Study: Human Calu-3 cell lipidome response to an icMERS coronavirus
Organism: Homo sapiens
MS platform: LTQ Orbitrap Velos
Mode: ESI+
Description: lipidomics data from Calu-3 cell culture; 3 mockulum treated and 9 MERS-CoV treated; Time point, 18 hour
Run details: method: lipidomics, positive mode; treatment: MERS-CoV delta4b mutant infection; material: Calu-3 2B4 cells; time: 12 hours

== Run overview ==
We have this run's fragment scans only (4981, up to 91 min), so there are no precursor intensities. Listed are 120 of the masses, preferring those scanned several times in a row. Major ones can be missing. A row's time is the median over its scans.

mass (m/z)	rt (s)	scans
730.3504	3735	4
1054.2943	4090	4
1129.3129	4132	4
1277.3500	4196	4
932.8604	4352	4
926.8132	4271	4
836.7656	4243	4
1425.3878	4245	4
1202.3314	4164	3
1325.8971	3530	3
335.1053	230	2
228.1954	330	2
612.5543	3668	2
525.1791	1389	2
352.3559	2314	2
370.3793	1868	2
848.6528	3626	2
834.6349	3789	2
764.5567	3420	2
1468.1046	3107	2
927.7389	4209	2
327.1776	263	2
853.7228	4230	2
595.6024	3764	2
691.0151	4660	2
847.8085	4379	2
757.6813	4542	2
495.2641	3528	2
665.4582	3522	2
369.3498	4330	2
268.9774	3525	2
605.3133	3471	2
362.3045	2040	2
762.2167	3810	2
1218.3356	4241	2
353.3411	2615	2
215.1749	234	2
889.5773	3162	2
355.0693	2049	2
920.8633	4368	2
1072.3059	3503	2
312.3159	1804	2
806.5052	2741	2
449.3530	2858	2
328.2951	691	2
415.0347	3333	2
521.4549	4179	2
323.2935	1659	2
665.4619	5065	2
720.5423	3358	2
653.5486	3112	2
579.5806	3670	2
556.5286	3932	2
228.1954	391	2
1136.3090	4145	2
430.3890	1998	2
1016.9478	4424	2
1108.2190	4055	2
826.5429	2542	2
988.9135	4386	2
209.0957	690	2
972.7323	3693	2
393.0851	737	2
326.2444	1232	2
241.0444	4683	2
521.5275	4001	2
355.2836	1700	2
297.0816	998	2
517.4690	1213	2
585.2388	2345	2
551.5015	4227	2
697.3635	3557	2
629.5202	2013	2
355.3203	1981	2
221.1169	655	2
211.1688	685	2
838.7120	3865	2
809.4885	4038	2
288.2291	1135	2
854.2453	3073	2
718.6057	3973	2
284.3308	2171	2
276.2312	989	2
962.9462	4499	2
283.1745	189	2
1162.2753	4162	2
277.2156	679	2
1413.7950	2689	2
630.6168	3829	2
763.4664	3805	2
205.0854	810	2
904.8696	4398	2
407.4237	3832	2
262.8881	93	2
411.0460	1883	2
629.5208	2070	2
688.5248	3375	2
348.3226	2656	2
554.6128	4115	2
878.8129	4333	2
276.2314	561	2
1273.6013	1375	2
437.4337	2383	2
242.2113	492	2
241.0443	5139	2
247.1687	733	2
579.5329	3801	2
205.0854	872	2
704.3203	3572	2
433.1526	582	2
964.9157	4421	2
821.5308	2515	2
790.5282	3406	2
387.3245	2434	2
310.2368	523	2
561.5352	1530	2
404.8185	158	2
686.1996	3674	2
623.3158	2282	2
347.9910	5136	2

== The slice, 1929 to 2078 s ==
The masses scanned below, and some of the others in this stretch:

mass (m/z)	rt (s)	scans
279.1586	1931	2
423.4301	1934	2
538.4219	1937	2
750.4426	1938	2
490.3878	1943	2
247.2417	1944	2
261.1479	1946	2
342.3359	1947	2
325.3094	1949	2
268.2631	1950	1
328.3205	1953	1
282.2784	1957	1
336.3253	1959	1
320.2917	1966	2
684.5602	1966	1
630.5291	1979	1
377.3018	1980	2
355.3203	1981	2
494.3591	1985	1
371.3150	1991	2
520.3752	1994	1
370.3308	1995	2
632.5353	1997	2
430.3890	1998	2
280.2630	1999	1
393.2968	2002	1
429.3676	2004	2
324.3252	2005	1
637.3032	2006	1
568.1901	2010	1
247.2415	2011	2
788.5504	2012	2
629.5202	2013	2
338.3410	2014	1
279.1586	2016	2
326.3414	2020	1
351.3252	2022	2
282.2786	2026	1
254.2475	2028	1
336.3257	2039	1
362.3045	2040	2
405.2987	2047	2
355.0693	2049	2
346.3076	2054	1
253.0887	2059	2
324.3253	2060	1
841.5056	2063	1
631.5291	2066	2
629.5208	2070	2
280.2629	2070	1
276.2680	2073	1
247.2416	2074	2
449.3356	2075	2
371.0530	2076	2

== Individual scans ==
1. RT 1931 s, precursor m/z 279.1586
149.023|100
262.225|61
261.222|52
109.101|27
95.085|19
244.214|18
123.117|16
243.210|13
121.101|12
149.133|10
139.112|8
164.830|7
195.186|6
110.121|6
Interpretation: C16H23O4+; most likely C16H22O4 as [M+H]+. No structure assigned. Estimated probability 0.98. Class: Benzene and substituted derivatives.
Peak assignments: m/z 95.085 C7H11+; m/z 109.101 C8H13+; m/z 121.101 C9H13+; m/z 123.117 C9H15+; m/z 139.112 C9H15O+; m/z 149.023 C8H5O3+; m/z 149.133 C11H17+

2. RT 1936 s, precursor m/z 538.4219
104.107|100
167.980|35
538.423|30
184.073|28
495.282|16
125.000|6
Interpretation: C28H61NO6P+; most likely C28H60NO6P as [M+H]+. No structure assigned. Estimated probability 0.99.
Peak assignments: m/z 104.107 C5H14NO+; m/z 125.000 C2H6O4P+; m/z 184.073 C5H15NO4P+; m/z 538.423 C28H61NO6P+ precursor

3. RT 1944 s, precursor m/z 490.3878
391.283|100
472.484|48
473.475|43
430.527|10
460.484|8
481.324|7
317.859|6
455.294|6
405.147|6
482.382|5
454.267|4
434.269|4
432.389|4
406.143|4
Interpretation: The ion is C30H52NO4+. Estimated probability 0.92.
Peak assignments: m/z 391.283 C24H39O4+ (C6H13N lost)
Possible structures for C30H48O4 [M+NH4]+ (probability): Hederagenin, CC1(C)CCC2(C(=O)O)CCC3(C)C(=CCC4C5(C)CCC(O)C(C)(CO)C5CCC43C)C2C1 0.10; Maslinic acid, CC1(C)CCC2(C(=O)O)CCC3(C)C(=CCC4C5(C)CC(O)C(O)C(C)(C)C5CCC43C)C2C1 0.05; Corosolic acid, CC1CCC2(C(=O)O)CCC3(C)C(=CCC4C5(C)CC(O)C(O)C(C)(C)C5CCC43C)C2C1C 0.04; none of these 0.81

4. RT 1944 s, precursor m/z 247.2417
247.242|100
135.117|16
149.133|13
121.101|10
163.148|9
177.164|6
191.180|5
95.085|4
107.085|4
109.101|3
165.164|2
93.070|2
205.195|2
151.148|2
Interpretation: The ion is C18H31+. Estimated probability 1.00.
Peak assignments: m/z 93.070 C7H9+; m/z 95.085 C7H11+; m/z 107.085 C8H11+; m/z 109.101 C8H13+; m/z 121.101 C9H13+; m/z 135.117 C10H15+; m/z 149.133 C11H17+ (C7H14 lost); m/z 151.148 C11H19+ (C7H12 lost); m/z 163.148 C12H19+ (C6H12 lost); m/z 165.164 C12H21+ (C6H10 lost); m/z 177.164 C13H21+ (C5H10 lost); m/z 191.180 C14H23+ (C4H8 lost); m/z 205.195 C15H25+ (C3H6 lost); m/z 247.242 C18H31+ precursor

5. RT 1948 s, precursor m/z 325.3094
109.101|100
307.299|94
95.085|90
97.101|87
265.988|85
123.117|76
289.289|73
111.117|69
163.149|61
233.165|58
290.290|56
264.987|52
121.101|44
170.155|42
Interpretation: The ion is C21H41O2+. Estimated probability 0.97.
Peak assignments: m/z 95.085 C7H11+; m/z 97.101 C7H13+; m/z 109.101 C8H13+; m/z 111.117 C8H15+; m/z 121.101 C9H13+; m/z 123.117 C9H15+; m/z 163.149 C12H19+; m/z 289.289 C21H37+ (2 H2O lost); m/z 307.299 C21H39O+ (H2O lost)
Possible structures for C21H40O2 [M+H]+ (probability): 4-(2-tetradecylcyclopropyl)butanoic acid, CCCCCCCCCCCCCCC1CC1CCCC(=O)O 0.17; none of these 0.83

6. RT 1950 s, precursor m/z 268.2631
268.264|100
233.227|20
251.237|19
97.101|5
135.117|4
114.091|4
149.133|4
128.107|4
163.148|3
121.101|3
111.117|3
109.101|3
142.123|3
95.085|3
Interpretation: The ion is C17H34NO+. Estimated probability 0.98.
Peak assignments: m/z 95.085 C7H11+; m/z 97.101 C7H13+; m/z 109.101 C8H13+; m/z 111.117 C8H15+; m/z 114.091 C6H12NO+; m/z 121.101 C9H13+; m/z 128.107 C7H14NO+; m/z 135.117 C10H15+; m/z 142.123 C8H16NO+; m/z 233.227 C17H29+ (H2O + NH3 lost); m/z 251.237 C17H31O+ (NH3 lost); m/z 268.264 C17H34NO+ precursor

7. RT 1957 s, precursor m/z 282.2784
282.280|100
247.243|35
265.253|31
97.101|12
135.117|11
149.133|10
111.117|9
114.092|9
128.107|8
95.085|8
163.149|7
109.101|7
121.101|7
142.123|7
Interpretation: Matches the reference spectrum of FA 18:1 amide: C18H35NO, ion [M+H]+. Double-bond position and branching are not determined. Belongs to fatty acid amide.
Peak assignments: m/z 95.085 C7H11+; m/z 97.101 C7H13+; m/z 109.101 C8H13+; m/z 111.117 C8H15+; m/z 114.092 C6H12NO+; m/z 121.101 C9H13+; m/z 128.107 C7H14NO+; m/z 135.117 C10H15+; m/z 142.123 C8H16NO+; m/z 149.133 C11H17+; m/z 247.243 C18H31+ (H2O + NH3 lost); m/z 265.253 C18H33O+ (NH3 lost); m/z 282.280 C18H36NO+ precursor

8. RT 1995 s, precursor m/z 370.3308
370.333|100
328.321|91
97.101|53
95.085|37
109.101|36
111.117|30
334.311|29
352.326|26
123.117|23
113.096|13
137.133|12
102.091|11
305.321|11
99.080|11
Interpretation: C22H44NO3+; most likely C22H43NO3 as [M+H]+. No structure assigned. Estimated probability 0.95.
Peak assignments: m/z 95.085 C7H11+; m/z 97.101 C7H13+; m/z 99.080 C6H11O+; m/z 102.091 C5H12NO+; m/z 109.101 C8H13+; m/z 111.117 C8H15+; m/z 113.096 C7H13O+; m/z 123.117 C9H15+; m/z 137.133 C10H17+; m/z 328.321 C20H42NO2+ (C2H2O lost); m/z 334.311 C22H40NO+ (2 H2O lost); m/z 370.333 C22H44NO3+ precursor

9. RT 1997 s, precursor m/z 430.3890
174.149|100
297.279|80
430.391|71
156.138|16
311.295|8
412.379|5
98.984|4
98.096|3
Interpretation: C25H52NO4+; most likely C25H51NO4 as [M+H]+. No structure assigned. Estimated probability 0.98. Class: Fatty Acyls.
Peak assignments: m/z 156.138 C9H18NO+; m/z 174.149 C9H20NO2+; m/z 297.279 C19H37O2+; m/z 311.295 C20H39O2+; m/z 412.379 C25H50NO3+ (H2O lost); m/z 430.391 C25H52NO4+ precursor
Possible structures for C25H51NO4 [M+H]+ (probability): CCCCCCCCCCCCCCCC(=O)OC(C)CN(CC(C)O)CC(C)O (in silico) 0.17; none of these 0.83

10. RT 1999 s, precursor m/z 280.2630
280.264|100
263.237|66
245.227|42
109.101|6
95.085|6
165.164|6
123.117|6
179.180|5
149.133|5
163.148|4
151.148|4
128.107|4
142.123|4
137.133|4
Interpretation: The ion is C18H34NO+. Estimated probability 1.00. Class: Fatty Acyls.
Peak assignments: m/z 95.085 C7H11+; m/z 109.101 C8H13+; m/z 123.117 C9H15+; m/z 128.107 C7H14NO+; m/z 137.133 C10H17+; m/z 142.123 C8H16NO+; m/z 149.133 C11H17+; m/z 151.148 C11H19+; m/z 163.148 C12H19+; m/z 165.164 C12H21+; m/z 179.180 C13H23+; m/z 245.227 C18H29+ (H2O + NH3 lost); m/z 263.237 C18H31O+ (NH3 lost); m/z 280.264 C18H34NO+ precursor

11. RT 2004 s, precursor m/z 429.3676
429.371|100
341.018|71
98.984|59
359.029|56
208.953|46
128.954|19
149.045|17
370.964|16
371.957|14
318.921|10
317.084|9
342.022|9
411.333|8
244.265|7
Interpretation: Likely siloxane background ion. Estimated probability 0.95.

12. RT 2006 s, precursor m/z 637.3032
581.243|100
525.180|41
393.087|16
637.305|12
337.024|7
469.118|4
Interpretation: Losses from the precursor: C4H8 to 581.243. Candidate ion formulas, none certain: C27H50NaO15+, score 0.66. If right, neutral C27H50O15, [M+Na]+. If C27H50NaO15+: peaks explained: 581.243 C23H42NaO15+, 525.180 C19H34NaO15+, 469.118 C15H26NaO15+, 393.087 C11H21O15+.

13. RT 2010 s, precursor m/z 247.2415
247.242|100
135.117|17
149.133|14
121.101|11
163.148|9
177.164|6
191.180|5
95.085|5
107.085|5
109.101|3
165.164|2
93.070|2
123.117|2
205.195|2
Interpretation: The ion is C18H31+. Estimated probability 1.00.
Peak assignments: m/z 93.070 C7H9+; m/z 95.085 C7H11+; m/z 107.085 C8H11+; m/z 109.101 C8H13+; m/z 121.101 C9H13+; m/z 123.117 C9H15+; m/z 135.117 C10H15+; m/z 149.133 C11H17+ (C7H14 lost); m/z 163.148 C12H19+ (C6H12 lost); m/z 165.164 C12H21+ (C6H10 lost); m/z 177.164 C13H21+ (C5H10 lost); m/z 191.180 C14H23+ (C4H8 lost); m/z 205.195 C15H25+ (C3H6 lost); m/z 247.242 C18H31+ precursor

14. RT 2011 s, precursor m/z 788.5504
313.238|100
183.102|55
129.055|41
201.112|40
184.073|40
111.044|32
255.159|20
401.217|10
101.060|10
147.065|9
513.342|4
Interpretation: Small ions: 147.065 C6H11O4+, 129.055 C6H9O3+, 111.044 C6H7O2+, 101.060 C5H9O2+.

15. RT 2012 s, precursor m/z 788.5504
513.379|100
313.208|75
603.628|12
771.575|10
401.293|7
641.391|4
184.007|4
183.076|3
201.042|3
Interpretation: C42H78NO12+; most likely C42H74O12 as [M+NH4]+. No structure assigned. This scan alone may not settle the call. Estimated probability 0.72.
Peak assignments: m/z 513.379 C29H53O7+

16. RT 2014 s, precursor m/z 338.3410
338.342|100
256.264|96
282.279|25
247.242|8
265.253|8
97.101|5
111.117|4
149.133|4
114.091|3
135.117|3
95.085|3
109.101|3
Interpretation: C22H44NO+; most likely C22H43NO as [M+H]+. No structure assigned. Estimated probability 0.97.
Peak assignments: m/z 97.101 C7H13+; m/z 256.264 C16H34NO+ (C6H10 lost); m/z 265.253 C18H33O+ (C4H11N lost); m/z 282.279 C18H36NO+ (C4H8 lost); m/z 338.342 C22H44NO+ precursor

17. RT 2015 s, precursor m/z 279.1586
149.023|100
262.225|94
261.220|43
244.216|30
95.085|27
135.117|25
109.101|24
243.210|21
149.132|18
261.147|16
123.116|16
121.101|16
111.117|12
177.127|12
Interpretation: C16H23O4+; most likely C16H22O4 as [M+H]+. No structure assigned.

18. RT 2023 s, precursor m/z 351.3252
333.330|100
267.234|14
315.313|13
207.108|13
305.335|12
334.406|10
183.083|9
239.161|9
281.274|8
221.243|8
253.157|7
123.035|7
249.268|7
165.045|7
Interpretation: Best ion formula, uncertain: C23H43O2+. This scan alone may not settle the call. Some main peaks are unassigned, so the spectrum may be mixed.

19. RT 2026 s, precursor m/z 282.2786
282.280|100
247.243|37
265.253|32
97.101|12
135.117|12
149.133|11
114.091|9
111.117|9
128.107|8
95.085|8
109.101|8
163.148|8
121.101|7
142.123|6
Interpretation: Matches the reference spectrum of FA 18:1 amide: C18H35NO, ion [M+H]+. Double-bond position and branching are not determined. Class: fatty acid amide.
Peak assignments: m/z 95.085 C7H11+; m/z 97.101 C7H13+; m/z 109.101 C8H13+; m/z 111.117 C8H15+; m/z 114.091 C6H12NO+; m/z 121.101 C9H13+; m/z 128.107 C7H14NO+; m/z 135.117 C10H15+; m/z 142.123 C8H16NO+; m/z 149.133 C11H17+; m/z 247.243 C18H31+ (H2O + NH3 lost); m/z 265.253 C18H33O+ (NH3 lost); m/z 282.280 C18H36NO+ precursor

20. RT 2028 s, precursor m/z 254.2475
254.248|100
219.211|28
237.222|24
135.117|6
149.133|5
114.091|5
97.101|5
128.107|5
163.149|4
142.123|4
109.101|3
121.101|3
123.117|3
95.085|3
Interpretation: C16H32NO+; most likely C16H31NO as [M+H]+. No structure assigned. Estimated probability 0.91. Class: Fatty Acyls.
Peak assignments: m/z 95.085 C7H11+; m/z 97.101 C7H13+; m/z 109.101 C8H13+; m/z 114.091 C6H12NO+; m/z 121.101 C9H13+; m/z 123.117 C9H15+; m/z 128.107 C7H14NO+; m/z 135.117 C10H15+; m/z 142.123 C8H16NO+; m/z 219.211 C16H27+ (H2O + NH3 lost); m/z 237.222 C16H29O+ (NH3 lost); m/z 254.248 C16H32NO+ precursor

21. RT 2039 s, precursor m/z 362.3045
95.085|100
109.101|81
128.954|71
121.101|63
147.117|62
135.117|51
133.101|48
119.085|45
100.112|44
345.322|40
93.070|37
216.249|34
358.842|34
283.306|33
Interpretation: The ion is C23H40NO2+. Estimated probability 0.99.
Peak assignments: m/z 93.070 C7H9+; m/z 95.085 C7H11+; m/z 100.112 C6H14N+; m/z 109.101 C8H13+; m/z 119.085 C9H11+; m/z 121.101 C9H13+; m/z 133.101 C10H13+; m/z 135.117 C10H15+; m/z 147.117 C11H15+

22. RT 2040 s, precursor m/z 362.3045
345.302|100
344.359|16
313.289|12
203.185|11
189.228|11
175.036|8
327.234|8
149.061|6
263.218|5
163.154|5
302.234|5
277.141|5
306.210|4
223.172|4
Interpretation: The ion is C23H40NO2+. Estimated probability 0.93.
Peak assignments: m/z 345.302 C23H39NO+•

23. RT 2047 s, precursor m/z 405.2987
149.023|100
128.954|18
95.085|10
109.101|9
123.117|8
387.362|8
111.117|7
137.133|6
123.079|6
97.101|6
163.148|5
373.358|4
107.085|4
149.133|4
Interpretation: Best ion formula, uncertain: C25H41O4+. Estimated probability 0.69. Class: Benzene and substituted derivatives.
Peak assignments: m/z 95.085 C7H11+; m/z 97.101 C7H13+; m/z 107.085 C8H11+; m/z 109.101 C8H13+; m/z 111.117 C8H15+; m/z 123.117 C9H15+; m/z 137.133 C10H17+; m/z 149.023 C8H5O3+; m/z 163.148 C12H19+

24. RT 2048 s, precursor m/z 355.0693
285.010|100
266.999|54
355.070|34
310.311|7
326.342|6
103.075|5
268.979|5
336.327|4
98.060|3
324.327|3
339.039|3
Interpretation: Likely siloxane background ion. Estimated probability 0.95.

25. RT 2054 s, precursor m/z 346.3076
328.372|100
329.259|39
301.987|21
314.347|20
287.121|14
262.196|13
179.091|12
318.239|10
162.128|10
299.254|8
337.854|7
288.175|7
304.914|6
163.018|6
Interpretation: Best ion formula, uncertain: C21H41NNaO+. Another ion of the same compound would help confirm this. Some main peaks are unassigned, so the spectrum may be mixed.

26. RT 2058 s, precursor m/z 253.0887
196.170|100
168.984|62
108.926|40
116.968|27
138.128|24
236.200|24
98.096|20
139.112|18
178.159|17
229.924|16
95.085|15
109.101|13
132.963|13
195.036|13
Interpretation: Small ions: 139.112 C9H15O+, 109.101 C8H13+, 95.085 C7H11+.

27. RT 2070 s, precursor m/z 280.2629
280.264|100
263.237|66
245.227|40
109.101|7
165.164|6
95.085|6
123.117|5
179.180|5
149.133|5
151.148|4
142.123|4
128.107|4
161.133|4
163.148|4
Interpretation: The ion is C18H34NO+. Estimated probability 1.00. Class: Fatty Acyls.
Peak assignments: m/z 95.085 C7H11+; m/z 109.101 C8H13+; m/z 123.117 C9H15+; m/z 128.107 C7H14NO+; m/z 142.123 C8H16NO+; m/z 149.133 C11H17+; m/z 151.148 C11H19+; m/z 163.148 C12H19+; m/z 165.164 C12H21+; m/z 179.180 C13H23+; m/z 245.227 C18H29+ (H2O + NH3 lost); m/z 263.237 C18H31O+ (NH3 lost); m/z 280.264 C18H34NO+ precursor

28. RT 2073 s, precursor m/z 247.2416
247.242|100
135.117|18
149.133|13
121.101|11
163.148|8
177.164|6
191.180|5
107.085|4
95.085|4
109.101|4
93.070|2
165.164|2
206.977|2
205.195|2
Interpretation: The ion is C18H31+. Estimated probability 1.00.
Peak assignments: m/z 93.070 C7H9+; m/z 95.085 C7H11+; m/z 107.085 C8H11+; m/z 109.101 C8H13+; m/z 121.101 C9H13+; m/z 135.117 C10H15+; m/z 149.133 C11H17+ (C7H14 lost); m/z 163.148 C12H19+ (C6H12 lost); m/z 165.164 C12H21+ (C6H10 lost); m/z 177.164 C13H21+ (C5H10 lost); m/z 191.180 C14H23+ (C4H8 lost); m/z 205.195 C15H25+ (C3H6 lost); m/z 247.242 C18H31+ precursor

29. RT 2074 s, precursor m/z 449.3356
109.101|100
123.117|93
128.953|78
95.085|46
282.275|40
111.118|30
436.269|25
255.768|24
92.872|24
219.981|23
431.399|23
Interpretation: Best ion formula, uncertain: C26H45N2O4+. Estimated probability 0.71.
Peak assignments: m/z 95.085 C7H11+; m/z 109.101 C8H13+; m/z 111.118 C8H15+; m/z 123.117 C9H15+

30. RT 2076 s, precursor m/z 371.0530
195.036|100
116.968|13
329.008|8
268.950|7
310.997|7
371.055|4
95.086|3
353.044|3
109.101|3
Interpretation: Likely metal adduct ion. Estimated probability 0.78.

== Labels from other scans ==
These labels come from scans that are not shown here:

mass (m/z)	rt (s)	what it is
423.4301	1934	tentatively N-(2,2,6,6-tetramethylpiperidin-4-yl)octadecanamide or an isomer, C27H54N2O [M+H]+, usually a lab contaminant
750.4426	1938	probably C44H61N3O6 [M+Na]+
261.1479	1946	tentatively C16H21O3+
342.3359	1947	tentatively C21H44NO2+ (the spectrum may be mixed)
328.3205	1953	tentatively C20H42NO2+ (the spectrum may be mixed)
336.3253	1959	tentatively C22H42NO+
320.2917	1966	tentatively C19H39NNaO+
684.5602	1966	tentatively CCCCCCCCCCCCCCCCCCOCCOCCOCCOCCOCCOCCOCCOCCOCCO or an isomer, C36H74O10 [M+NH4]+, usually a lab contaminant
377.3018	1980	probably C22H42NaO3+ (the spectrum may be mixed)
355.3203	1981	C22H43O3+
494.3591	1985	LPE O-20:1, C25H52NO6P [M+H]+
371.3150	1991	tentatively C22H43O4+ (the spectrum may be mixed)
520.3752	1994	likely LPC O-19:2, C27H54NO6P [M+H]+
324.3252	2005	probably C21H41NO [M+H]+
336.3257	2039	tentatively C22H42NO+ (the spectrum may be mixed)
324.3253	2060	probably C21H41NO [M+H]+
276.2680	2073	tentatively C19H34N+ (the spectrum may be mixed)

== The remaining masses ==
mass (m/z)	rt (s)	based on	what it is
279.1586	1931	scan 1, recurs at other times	probably C16H22O4 [M+H]+ (perhaps background, or a peak's tail)
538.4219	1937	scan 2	probably C28H60NO6P [M+H]+
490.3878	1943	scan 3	C30H52NO4+
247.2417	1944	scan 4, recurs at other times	C18H31+ (perhaps background, or a peak's tail)
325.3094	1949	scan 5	C21H41O2+
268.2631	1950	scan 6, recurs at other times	C17H34NO+ (perhaps background, or a peak's tail)
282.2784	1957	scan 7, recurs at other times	putatively FA 18:1 amide, C18H35NO [M+H]+, usually a lab contaminant (perhaps background, or a peak's tail)
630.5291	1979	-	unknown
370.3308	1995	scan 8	probably C22H43NO3 [M+H]+
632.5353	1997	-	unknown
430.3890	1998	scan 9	probably C25H51NO4 [M+H]+
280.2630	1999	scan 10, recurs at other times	C18H34NO+ (perhaps background, or a peak's tail)
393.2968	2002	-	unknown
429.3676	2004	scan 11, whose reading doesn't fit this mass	unknown
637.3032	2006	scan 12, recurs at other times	unknown (perhaps background, or a peak's tail)
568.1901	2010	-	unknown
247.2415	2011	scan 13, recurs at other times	C18H31+ (perhaps background, or a peak's tail)
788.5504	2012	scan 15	probably C42H74O12 [M+NH4]+
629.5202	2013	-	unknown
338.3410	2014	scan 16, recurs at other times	probably C22H43NO [M+H]+ (perhaps background, or a peak's tail)
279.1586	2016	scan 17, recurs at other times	probably C16H22O4 [M+H]+ (perhaps background, or a peak's tail)
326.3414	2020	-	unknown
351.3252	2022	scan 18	tentatively C23H43O2+ (the spectrum may be mixed)
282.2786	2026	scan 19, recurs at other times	putatively FA 18:1 amide, C18H35NO [M+H]+, usually a lab contaminant (perhaps background, or a peak's tail)
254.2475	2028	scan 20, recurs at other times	probably C16H31NO [M+H]+ (perhaps background, or a peak's tail)
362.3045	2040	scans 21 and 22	C23H40NO2+
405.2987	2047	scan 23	tentatively C25H41O4+
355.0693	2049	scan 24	probably a siloxane background ion
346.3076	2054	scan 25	tentatively C21H41NNaO+ (the spectrum may be mixed)
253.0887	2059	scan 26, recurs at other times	unknown (perhaps background, or a peak's tail)
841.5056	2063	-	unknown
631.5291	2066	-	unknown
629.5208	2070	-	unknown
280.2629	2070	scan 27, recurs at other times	C18H34NO+ (perhaps background, or a peak's tail)
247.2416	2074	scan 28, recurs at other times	C18H31+ (perhaps background, or a peak's tail)
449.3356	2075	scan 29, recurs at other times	tentatively C26H45N2O4+ (perhaps background, or a peak's tail)
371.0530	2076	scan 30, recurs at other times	probably a metal adduct ion (perhaps background, or a peak's tail)